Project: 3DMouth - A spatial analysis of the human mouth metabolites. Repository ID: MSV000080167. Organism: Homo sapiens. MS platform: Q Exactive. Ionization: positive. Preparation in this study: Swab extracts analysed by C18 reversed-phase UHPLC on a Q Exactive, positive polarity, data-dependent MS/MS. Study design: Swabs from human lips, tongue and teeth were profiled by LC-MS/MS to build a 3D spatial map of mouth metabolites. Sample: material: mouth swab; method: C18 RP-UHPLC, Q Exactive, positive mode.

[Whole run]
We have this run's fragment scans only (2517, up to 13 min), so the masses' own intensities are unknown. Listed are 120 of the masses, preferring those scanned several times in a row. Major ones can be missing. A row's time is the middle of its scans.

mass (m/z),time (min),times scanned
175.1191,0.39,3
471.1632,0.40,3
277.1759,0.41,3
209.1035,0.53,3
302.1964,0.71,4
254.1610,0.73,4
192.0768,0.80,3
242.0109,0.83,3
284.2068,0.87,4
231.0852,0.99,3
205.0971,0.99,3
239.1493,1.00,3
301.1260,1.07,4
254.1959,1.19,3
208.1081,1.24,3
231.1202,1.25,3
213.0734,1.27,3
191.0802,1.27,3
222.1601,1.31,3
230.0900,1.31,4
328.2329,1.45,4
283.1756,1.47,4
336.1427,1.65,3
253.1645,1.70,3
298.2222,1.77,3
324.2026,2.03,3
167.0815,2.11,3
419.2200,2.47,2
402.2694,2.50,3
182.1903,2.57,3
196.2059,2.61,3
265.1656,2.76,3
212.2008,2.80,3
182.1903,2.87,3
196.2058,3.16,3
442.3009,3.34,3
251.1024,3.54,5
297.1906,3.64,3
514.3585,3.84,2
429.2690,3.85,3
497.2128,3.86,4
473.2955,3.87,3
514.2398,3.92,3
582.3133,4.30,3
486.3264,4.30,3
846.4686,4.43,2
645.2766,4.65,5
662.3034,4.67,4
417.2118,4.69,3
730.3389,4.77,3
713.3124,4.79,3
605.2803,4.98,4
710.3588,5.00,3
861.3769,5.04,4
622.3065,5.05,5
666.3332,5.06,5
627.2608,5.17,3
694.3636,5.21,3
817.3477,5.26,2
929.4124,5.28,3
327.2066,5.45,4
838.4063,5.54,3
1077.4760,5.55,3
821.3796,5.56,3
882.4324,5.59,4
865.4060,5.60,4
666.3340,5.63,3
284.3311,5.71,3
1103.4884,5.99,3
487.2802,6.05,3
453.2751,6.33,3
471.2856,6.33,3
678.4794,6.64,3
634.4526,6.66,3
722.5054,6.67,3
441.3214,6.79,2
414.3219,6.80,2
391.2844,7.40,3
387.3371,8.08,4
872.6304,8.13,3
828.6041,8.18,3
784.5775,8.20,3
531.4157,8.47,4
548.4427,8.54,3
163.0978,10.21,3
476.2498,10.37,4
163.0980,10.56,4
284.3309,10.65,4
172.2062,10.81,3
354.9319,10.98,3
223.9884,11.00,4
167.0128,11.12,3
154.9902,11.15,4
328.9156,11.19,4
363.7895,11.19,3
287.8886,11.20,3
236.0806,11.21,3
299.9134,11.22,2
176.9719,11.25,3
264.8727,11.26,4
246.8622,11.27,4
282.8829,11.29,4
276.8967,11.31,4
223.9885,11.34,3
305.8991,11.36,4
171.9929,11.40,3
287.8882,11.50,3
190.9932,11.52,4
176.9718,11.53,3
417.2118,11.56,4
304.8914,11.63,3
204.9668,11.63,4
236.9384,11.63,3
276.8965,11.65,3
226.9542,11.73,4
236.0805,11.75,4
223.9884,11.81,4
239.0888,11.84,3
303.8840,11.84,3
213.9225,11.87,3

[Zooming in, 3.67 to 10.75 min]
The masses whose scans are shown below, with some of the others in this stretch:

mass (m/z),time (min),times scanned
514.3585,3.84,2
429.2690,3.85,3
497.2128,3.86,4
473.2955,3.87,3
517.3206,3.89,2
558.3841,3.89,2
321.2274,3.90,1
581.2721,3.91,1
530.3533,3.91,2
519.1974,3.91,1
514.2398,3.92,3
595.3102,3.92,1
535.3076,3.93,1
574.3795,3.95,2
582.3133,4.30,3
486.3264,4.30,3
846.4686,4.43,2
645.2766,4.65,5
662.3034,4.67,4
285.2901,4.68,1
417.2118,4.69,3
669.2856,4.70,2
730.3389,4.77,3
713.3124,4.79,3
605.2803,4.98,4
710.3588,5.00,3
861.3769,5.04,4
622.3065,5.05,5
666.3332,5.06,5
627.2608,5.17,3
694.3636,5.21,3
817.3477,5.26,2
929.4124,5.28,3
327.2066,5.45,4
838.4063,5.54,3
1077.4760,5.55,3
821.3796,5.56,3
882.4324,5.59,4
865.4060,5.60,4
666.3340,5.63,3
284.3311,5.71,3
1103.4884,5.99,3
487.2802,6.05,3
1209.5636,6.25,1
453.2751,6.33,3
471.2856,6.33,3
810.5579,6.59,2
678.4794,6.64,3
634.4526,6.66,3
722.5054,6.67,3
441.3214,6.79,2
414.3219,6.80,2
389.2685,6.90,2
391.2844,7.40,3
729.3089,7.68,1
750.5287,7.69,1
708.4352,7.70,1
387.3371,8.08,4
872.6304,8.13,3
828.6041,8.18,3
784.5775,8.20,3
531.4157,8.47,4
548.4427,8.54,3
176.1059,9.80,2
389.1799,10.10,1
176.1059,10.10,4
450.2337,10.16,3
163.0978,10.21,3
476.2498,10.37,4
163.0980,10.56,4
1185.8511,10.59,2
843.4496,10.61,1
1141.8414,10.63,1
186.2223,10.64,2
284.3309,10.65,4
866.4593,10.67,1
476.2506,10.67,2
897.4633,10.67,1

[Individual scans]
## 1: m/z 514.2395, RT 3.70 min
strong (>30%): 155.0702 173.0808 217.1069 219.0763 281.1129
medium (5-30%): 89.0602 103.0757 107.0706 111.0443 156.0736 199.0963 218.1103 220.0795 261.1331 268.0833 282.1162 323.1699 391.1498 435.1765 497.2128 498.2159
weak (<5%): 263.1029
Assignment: Tentative composition C23H36N3O10+.
Peak formulas, by exact mass:
m/z 497.2128 C23H33N2O10+
m/z 435.1765 C21H27N2O8+
m/z 281.1129 C13H17N2O5+
m/z 268.0833 C12H14NO6+
m/z 263.1029 C13H15N2O4+
m/z 261.1331 C12H21O6+
m/z 219.0763 C11H11N2O3+
m/z 217.1069 C10H17O5+
m/z 199.0963 C10H15O4+
m/z 111.0443 C6H7O2+
m/z 107.0706 C4H11O3+
m/z 103.0757 C5H11O2+
m/z 89.0602 C4H9O2+

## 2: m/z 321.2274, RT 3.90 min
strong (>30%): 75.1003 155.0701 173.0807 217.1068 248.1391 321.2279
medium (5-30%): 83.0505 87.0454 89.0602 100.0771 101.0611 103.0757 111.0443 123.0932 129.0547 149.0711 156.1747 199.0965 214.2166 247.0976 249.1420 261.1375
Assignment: Tentative composition C17H29N4O2+.

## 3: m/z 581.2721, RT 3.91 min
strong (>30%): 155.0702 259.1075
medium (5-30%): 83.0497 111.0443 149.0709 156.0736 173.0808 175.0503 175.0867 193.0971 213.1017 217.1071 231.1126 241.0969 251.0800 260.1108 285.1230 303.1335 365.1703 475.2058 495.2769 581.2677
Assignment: By mass alone: 111.0443 C6H7O2+, 83.0497 C5H7O+.

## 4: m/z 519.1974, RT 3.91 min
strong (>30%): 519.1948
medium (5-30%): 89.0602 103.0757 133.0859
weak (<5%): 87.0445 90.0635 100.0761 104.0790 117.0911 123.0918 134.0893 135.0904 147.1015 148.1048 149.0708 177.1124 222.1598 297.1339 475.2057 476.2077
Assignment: By mass alone: 123.0918 C7H11N2+, 103.0757 C5H11O2+, 100.0761 C5H10NO+, 89.0602 C4H9O2+, 87.0445 C4H7O2+. Commonly read as 89.0602 (polyethylene glycol unit), though other structures fit. Formula candidates: C25H31N2O10+, score 0.22.

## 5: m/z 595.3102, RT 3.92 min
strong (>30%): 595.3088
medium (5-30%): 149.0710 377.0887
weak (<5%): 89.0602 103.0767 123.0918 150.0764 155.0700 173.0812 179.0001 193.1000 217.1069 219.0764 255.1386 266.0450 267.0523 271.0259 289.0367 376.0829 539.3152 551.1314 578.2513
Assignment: Tentative composition C26H52KO12+. Another ion of the same compound would help confirm this.

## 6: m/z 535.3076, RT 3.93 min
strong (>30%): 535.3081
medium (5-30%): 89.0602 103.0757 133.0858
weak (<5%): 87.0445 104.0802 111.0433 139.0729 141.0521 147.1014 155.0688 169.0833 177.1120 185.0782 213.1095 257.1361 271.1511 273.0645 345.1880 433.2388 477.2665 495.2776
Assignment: Tentative composition C24H48NaO11+.
Peak formulas, by exact mass:
m/z 535.3081 C24H48NaO11+ (precursor)
m/z 495.2776 C21H44NaO11+
m/z 477.2665 C21H42NaO10+
m/z 345.1880 C15H30NaO7+
m/z 271.1511 C12H24NaO5+
m/z 257.1361 C11H22NaO5+
m/z 213.1095 C9H18NaO4+
m/z 185.0782 C7H14NaO4+
m/z 177.1120 C8H17O4+
m/z 169.0833 C7H14NaO3+
m/z 147.1014 C7H15O3+
m/z 141.0521 C5H10NaO3+
m/z 139.0729 C6H12NaO2+
m/z 103.0757 C5H11O2+
m/z 89.0602 C4H9O2+
m/z 87.0445 C4H7O2+

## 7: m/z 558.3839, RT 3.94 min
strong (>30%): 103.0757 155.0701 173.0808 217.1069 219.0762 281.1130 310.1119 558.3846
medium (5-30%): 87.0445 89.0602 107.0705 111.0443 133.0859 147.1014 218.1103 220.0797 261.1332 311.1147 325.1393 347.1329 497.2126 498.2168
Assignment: Ion C26H56NO11+, likely [M+NH4]+ of C26H52O11; structure open.
Peak formulas, by exact mass:
m/z 558.3846 C26H56NO11+ (precursor)
m/z 261.1332 C12H21O6+
m/z 217.1069 C10H17O5+
m/z 147.1014 C7H15O3+
m/z 111.0443 C6H7O2+
m/z 107.0705 C4H11O3+
m/z 103.0757 C5H11O2+
m/z 89.0602 C4H9O2+
m/z 87.0445 C4H7O2+

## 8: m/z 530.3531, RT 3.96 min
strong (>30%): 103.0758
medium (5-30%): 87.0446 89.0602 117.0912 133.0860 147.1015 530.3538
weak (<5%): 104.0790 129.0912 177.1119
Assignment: Tentatively C=CCOCCOCCOCCOCCOCCOCCOCCOCCOCCOCCOC (C24H48O11, [M+NH4]+). Likely class: Organooxygen compounds.
Ranked candidates for C24H48O11 [M+NH4]+:
C=CCOCCOCCOCCOCCOCCOCCOCCOCCOCCOCCOC (55%)
C=COCCCOCCOCCOCCOCCOCCOCCOCCOCCOCCOC (3%)
not listed (42%)
Peak formulas, by exact mass:
m/z 530.3538 C24H52NO11+ (precursor)
m/z 147.1015 C7H15O3+
m/z 117.0912 C6H13O2+
m/z 103.0758 C5H11O2+
m/z 89.0602 C4H9O2+
m/z 87.0446 C4H7O2+

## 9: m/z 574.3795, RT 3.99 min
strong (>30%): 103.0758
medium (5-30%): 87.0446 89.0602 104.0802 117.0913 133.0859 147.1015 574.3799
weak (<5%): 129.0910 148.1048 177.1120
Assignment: Tentatively C=CCOCCOCCOCCOCCOCCOCCOCCOCCOCCOCCOCCOC (C26H52O12, [M+NH4]+). Likely class: Organooxygen compounds.
Ranked candidates for C26H52O12 [M+NH4]+:
C=CCOCCOCCOCCOCCOCCOCCOCCOCCOCCOCCOCCOC (50%)
COCCOCCOCCOCCOCCOCCOCCOCCOCCOCCOC1CCCCO1 (6%)
COCCOCCOCCOCCOCCOCCOCCOCCOCCOCCC(=O)OC(C)(C)C (5%)
not listed (39%)
Peak formulas, by exact mass:
m/z 574.3799 C26H56NO12+ (precursor)
m/z 147.1015 C7H15O3+
m/z 117.0913 C6H13O2+
m/z 103.0758 C5H11O2+
m/z 89.0602 C4H9O2+
m/z 87.0446 C4H7O2+

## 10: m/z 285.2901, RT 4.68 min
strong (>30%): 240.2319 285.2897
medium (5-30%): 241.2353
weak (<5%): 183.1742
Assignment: [M+H]+ of C17H36N2O; probably N-[3-(Dimethylamino)propyl]dodecanamide, CCCCCCCCCCCC(=O)NCCCN(C)C or a near isomer. Likely class: Fatty Acyls.
Peak formulas, by exact mass:
m/z 285.2897 C17H37N2O+ (precursor)
m/z 240.2319 C15H30NO+

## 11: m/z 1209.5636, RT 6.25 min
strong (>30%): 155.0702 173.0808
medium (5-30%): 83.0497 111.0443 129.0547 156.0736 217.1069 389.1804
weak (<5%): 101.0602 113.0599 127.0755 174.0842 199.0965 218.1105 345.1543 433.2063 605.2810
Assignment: By mass alone: 111.0443 C6H7O2+, 83.0497 C5H7O+.

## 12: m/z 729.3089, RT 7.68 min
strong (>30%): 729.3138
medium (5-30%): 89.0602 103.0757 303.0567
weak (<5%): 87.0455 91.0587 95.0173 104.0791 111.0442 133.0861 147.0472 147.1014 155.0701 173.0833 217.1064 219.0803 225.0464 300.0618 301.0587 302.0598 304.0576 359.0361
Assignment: By mass alone: 103.0757 C5H11O2+, 89.0602 C4H9O2+. Commonly read as 89.0602 (polyethylene glycol unit), though other structures fit.

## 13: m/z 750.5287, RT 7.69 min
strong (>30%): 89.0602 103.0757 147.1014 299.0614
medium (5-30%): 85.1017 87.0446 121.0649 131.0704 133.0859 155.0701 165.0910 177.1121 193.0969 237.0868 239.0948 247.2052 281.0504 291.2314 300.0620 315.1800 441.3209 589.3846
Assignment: By mass alone: 103.0757 C5H11O2+, 89.0602 C4H9O2+, 87.0446 C4H7O2+, 85.1017 C6H13+. Commonly read as 89.0602 (polyethylene glycol unit), though other structures fit.

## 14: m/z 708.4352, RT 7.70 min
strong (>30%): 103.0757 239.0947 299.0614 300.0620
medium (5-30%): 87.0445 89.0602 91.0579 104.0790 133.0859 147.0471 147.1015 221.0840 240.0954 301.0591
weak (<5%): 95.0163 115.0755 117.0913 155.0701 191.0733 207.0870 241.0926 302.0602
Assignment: By mass alone: 103.0757 C5H11O2+, 89.0602 C4H9O2+, 87.0445 C4H7O2+. Commonly read as 89.0602 (polyethylene glycol unit), though other structures fit.

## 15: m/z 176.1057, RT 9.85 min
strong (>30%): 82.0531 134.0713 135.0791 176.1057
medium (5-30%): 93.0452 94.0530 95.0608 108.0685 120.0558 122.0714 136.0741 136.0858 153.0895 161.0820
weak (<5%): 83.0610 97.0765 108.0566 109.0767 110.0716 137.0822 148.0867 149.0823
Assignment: By mass alone: 134.0713 C7H8N3+, 122.0714 C6H8N3+, 120.0558 C6H6N3+.

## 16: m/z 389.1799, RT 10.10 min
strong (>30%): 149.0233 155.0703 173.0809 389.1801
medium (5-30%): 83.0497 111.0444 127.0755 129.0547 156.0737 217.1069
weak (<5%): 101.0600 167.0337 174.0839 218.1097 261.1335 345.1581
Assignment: Tentatively 1,4,7,14,17-pentaoxacyclotricosane-8,13,18,23-tetrone, O=C1CCCCC(=O)OCCOC(=O)CCCCC(=O)OCCOCCO1 (C18H28O9, [M+H]+).
Ranked candidates for C18H28O9 [M+H]+:
1,4,7,14,17-pentaoxacyclotricosane-8,13,18,23-tetrone, O=C1CCCCC(=O)OCCOC(=O)CCCCC(=O)OCCOCCO1 (65%)
not listed (35%)
Peak formulas, by exact mass:
m/z 389.1801 C18H29O9+ (precursor)
m/z 261.1335 C12H21O6+
m/z 217.1069 C10H17O5+
m/z 149.0233 C8H5O3+
m/z 129.0547 C6H9O3+
m/z 127.0755 C7H11O2+
m/z 111.0444 C6H7O2+
m/z 83.0497 C5H7O+

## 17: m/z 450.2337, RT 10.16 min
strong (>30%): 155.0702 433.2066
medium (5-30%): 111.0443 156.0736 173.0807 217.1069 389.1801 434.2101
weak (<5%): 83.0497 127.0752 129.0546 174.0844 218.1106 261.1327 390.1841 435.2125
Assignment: Likely 1,4,7,14,17,20-hexaoxacyclohexacosane-8,13,21,26-tetrone, O=C1CCCCC(=O)OCCOCCOC(=O)CCCCC(=O)OCCOCCO1 (C20H32O10, [M+NH4]+). Likely class: Carboxylic acids and derivatives.
Ranked candidates for C20H32O10 [M+NH4]+:
1,4,7,14,17,20-hexaoxacyclohexacosane-8,13,21,26-tetrone, O=C1CCCCC(=O)OCCOCCOC(=O)CCCCC(=O)OCCOCCO1 (74%)
not listed (26%)
Peak formulas, by exact mass:
m/z 433.2066 C20H33O10+
m/z 389.1801 C18H29O9+
m/z 217.1069 C10H17O5+
m/z 111.0443 C6H7O2+
m/z 83.0497 C5H7O+

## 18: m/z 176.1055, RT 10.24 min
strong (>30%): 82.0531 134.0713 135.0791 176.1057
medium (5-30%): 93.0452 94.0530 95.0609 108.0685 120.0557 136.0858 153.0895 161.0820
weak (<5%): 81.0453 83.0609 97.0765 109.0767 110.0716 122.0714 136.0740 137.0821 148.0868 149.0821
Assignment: By mass alone: 134.0713 C7H8N3+, 120.0557 C6H6N3+.

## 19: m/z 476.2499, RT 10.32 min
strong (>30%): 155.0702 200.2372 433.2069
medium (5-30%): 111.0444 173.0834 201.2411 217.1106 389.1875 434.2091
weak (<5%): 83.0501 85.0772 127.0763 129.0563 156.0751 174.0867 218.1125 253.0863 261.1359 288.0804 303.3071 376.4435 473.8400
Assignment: By mass alone: 111.0444 C6H7O2+. Formula candidates: C22H38NO10+, score 0.49.

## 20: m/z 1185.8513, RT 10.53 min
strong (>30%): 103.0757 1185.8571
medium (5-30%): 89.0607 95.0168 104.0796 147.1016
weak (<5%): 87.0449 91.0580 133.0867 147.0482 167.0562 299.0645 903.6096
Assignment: By mass alone: 103.0757 C5H11O2+, 89.0607 C4H9O2+.

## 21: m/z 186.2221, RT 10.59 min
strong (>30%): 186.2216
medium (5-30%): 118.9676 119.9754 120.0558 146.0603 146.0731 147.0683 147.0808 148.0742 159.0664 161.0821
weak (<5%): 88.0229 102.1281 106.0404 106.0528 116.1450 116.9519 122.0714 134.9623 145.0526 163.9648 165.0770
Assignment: Tentative composition C12H28N+. Possibly formed in the source.

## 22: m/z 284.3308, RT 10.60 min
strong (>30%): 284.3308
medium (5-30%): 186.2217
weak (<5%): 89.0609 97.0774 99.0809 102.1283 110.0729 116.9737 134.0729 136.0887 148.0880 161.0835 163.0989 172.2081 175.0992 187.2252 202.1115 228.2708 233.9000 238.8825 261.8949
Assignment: Tentative composition C19H42N+. A better scan would help confirm this.
Peak formulas, by exact mass:
m/z 284.3308 C19H42N+ (precursor)
m/z 186.2217 C12H28N+
m/z 102.1283 C6H16N+

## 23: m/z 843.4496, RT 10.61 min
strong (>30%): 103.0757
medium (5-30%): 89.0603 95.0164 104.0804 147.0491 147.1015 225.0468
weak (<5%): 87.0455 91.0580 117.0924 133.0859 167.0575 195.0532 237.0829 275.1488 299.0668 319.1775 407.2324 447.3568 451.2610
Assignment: By mass alone: 103.0757 C5H11O2+, 89.0603 C4H9O2+.

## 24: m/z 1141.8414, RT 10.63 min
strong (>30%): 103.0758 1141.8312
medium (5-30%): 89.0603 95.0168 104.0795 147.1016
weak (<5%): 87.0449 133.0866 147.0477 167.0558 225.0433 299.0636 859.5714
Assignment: By mass alone: 103.0758 C5H11O2+, 89.0603 C4H9O2+.

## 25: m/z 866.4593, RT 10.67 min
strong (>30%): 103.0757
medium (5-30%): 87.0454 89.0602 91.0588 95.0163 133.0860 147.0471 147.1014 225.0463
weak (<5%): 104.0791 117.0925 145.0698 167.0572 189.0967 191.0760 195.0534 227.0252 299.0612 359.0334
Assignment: By mass alone: 103.0757 C5H11O2+, 89.0602 C4H9O2+.

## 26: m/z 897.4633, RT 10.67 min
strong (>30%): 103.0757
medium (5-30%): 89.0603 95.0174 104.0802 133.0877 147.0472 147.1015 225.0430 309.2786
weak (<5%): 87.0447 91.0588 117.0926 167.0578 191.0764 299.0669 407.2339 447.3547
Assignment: By mass alone: 103.0757 C5H11O2+, 89.0603 C4H9O2+.

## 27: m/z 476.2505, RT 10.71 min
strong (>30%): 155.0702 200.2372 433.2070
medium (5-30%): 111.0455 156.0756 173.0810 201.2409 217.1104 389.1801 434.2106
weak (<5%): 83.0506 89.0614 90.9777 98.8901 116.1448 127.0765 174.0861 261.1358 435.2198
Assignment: Formula candidates: C22H38NO10+, score 0.13.

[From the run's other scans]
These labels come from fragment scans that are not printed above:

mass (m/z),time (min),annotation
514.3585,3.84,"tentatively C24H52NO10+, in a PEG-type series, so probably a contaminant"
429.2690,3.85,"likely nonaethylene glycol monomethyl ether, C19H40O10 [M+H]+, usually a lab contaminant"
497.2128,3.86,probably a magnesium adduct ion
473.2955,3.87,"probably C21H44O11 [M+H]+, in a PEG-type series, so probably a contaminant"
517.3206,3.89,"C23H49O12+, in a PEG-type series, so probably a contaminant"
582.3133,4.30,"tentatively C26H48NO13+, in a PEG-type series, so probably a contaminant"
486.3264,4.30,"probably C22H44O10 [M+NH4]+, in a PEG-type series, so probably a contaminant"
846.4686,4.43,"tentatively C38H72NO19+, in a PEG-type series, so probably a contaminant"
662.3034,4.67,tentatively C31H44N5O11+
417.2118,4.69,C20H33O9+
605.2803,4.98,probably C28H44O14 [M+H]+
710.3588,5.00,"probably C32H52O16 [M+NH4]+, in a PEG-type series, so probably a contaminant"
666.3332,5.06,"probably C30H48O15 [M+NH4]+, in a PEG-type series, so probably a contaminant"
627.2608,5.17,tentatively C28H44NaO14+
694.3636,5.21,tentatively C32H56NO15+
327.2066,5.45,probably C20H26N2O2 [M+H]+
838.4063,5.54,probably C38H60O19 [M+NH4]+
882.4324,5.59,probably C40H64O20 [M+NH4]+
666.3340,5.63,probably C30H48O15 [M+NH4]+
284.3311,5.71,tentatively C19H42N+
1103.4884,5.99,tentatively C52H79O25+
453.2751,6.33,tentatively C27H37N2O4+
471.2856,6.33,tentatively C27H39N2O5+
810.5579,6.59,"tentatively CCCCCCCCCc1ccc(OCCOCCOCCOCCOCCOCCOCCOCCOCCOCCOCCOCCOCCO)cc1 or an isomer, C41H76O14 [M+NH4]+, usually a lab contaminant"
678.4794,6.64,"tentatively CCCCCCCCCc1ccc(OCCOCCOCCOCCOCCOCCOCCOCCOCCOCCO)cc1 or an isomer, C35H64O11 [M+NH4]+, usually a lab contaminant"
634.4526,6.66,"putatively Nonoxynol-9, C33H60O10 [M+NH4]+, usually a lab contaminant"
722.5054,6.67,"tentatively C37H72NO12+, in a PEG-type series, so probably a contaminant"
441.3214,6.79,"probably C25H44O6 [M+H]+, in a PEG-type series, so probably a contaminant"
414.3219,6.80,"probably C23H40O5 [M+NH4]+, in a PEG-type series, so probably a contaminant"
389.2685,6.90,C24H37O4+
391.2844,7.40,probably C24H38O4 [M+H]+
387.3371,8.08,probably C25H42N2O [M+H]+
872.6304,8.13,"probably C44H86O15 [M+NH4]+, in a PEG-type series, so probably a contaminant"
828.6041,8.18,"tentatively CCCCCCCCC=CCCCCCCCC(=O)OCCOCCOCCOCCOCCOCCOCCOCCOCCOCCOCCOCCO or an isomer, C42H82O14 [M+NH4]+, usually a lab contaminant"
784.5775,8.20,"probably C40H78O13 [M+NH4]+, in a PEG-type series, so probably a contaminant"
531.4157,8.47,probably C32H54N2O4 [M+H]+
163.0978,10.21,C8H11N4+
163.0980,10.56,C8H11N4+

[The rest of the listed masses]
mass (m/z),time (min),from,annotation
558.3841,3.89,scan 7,"probably C26H52O11 [M+NH4]+, in a PEG-type series, so probably a contaminant"
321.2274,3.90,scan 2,tentatively C17H29N4O2+
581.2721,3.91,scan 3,unknown
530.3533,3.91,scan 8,"tentatively C=CCOCCOCCOCCOCCOCCOCCOCCOCCOCCOCCOC, C24H48O11 [M+NH4]+, usually a lab contaminant"
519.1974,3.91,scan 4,unknown
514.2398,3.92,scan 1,tentatively C23H36N3O10+
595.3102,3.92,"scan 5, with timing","probably [M+K]+ of the molecule that gives 574.3795 (tentatively C=CCOCCOCCOCCOCCOCCOCCOCCOCCOCCOCCOCCOC), usually a lab contaminant"
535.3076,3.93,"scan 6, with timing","probably [M+Na]+ of the molecule that gives 530.3533 (tentatively C=CCOCCOCCOCCOCCOCCOCCOCCOCCOCCOCCOC), usually a lab contaminant"
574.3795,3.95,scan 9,"tentatively C=CCOCCOCCOCCOCCOCCOCCOCCOCCOCCOCCOCCOC, C26H52O12 [M+NH4]+, usually a lab contaminant"
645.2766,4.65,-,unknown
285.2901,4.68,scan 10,"likely N-[3-(Dimethylamino)propyl]dodecanamide or an isomer, C17H36N2O [M+H]+, usually a lab contaminant"
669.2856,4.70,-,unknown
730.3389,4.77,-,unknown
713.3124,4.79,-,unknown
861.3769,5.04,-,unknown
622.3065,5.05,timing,probably [M+NH4]+ of the molecule that gives 605.2803 (C28H44O14)
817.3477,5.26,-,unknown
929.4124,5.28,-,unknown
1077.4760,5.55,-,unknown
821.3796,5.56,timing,probably [M+H]+ of the molecule that gives 838.4063 (C38H60O19)
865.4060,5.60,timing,probably [M+H]+ of the molecule that gives 882.4324 (C40H64O20)
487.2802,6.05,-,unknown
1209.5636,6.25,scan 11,unknown
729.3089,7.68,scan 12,unknown
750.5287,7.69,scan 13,unknown
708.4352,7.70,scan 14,unknown
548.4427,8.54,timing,probably [M+NH4]+ of the molecule that gives 531.4157 (C32H54N2O4)
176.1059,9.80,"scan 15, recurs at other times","unknown (perhaps background, or a peak's tail)"
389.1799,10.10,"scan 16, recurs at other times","tentatively 1,4,7,14,17-pentaoxacyclotricosane-8,13,18,23-tetrone, C18H28O9 [M+H]+, usually a lab contaminant (perhaps background, or a peak's tail)"
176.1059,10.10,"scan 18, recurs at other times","unknown (perhaps background, or a peak's tail)"
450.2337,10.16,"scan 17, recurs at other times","likely 1,4,7,14,17,20-hexaoxacyclohexacosane-8,13,21,26-tetrone, C20H32O10 [M+NH4]+, usually a lab contaminant (perhaps background, or a peak's tail)"
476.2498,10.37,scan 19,unknown
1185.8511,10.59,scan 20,unknown
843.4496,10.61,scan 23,unknown
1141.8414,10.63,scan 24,unknown
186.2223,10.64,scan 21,tentatively C12H28N+
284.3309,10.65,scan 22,tentatively C19H42N+
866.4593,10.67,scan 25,unknown
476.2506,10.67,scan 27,unknown
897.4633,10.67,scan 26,unknown

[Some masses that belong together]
- At 3.91 min, 2 masses probably come from one molecule, tentatively C=CCOCCOCCOCCOCCOCCOCCOCCOCCOCCOCCOC (C24H48O11), usually a lab contaminant: 530.3533 [M+NH4]+ and 535.3076 [M+Na]+.
- At 3.95 min, 2 masses probably come from one molecule, tentatively C=CCOCCOCCOCCOCCOCCOCCOCCOCCOCCOCCOCCOC (C26H52O12), usually a lab contaminant: 574.3795 [M+NH4]+ and 595.3102 [M+K]+.
- At 4.98 min, 2 masses probably come from one molecule, C28H44O14: 605.2803 [M+H]+ and 622.3065 [M+NH4]+.
- At 5.54 min, 2 masses probably come from one molecule, C38H60O19: 838.4063 [M+NH4]+ and 821.3796 [M+H]+.
- At 5.59 min, 2 masses probably come from one molecule, C40H64O20: 882.4324 [M+NH4]+ and 865.4060 [M+H]+.
- At 8.47 min, 2 masses probably come from one molecule, C32H54N2O4: 531.4157 [M+H]+ and 548.4427 [M+NH4]+.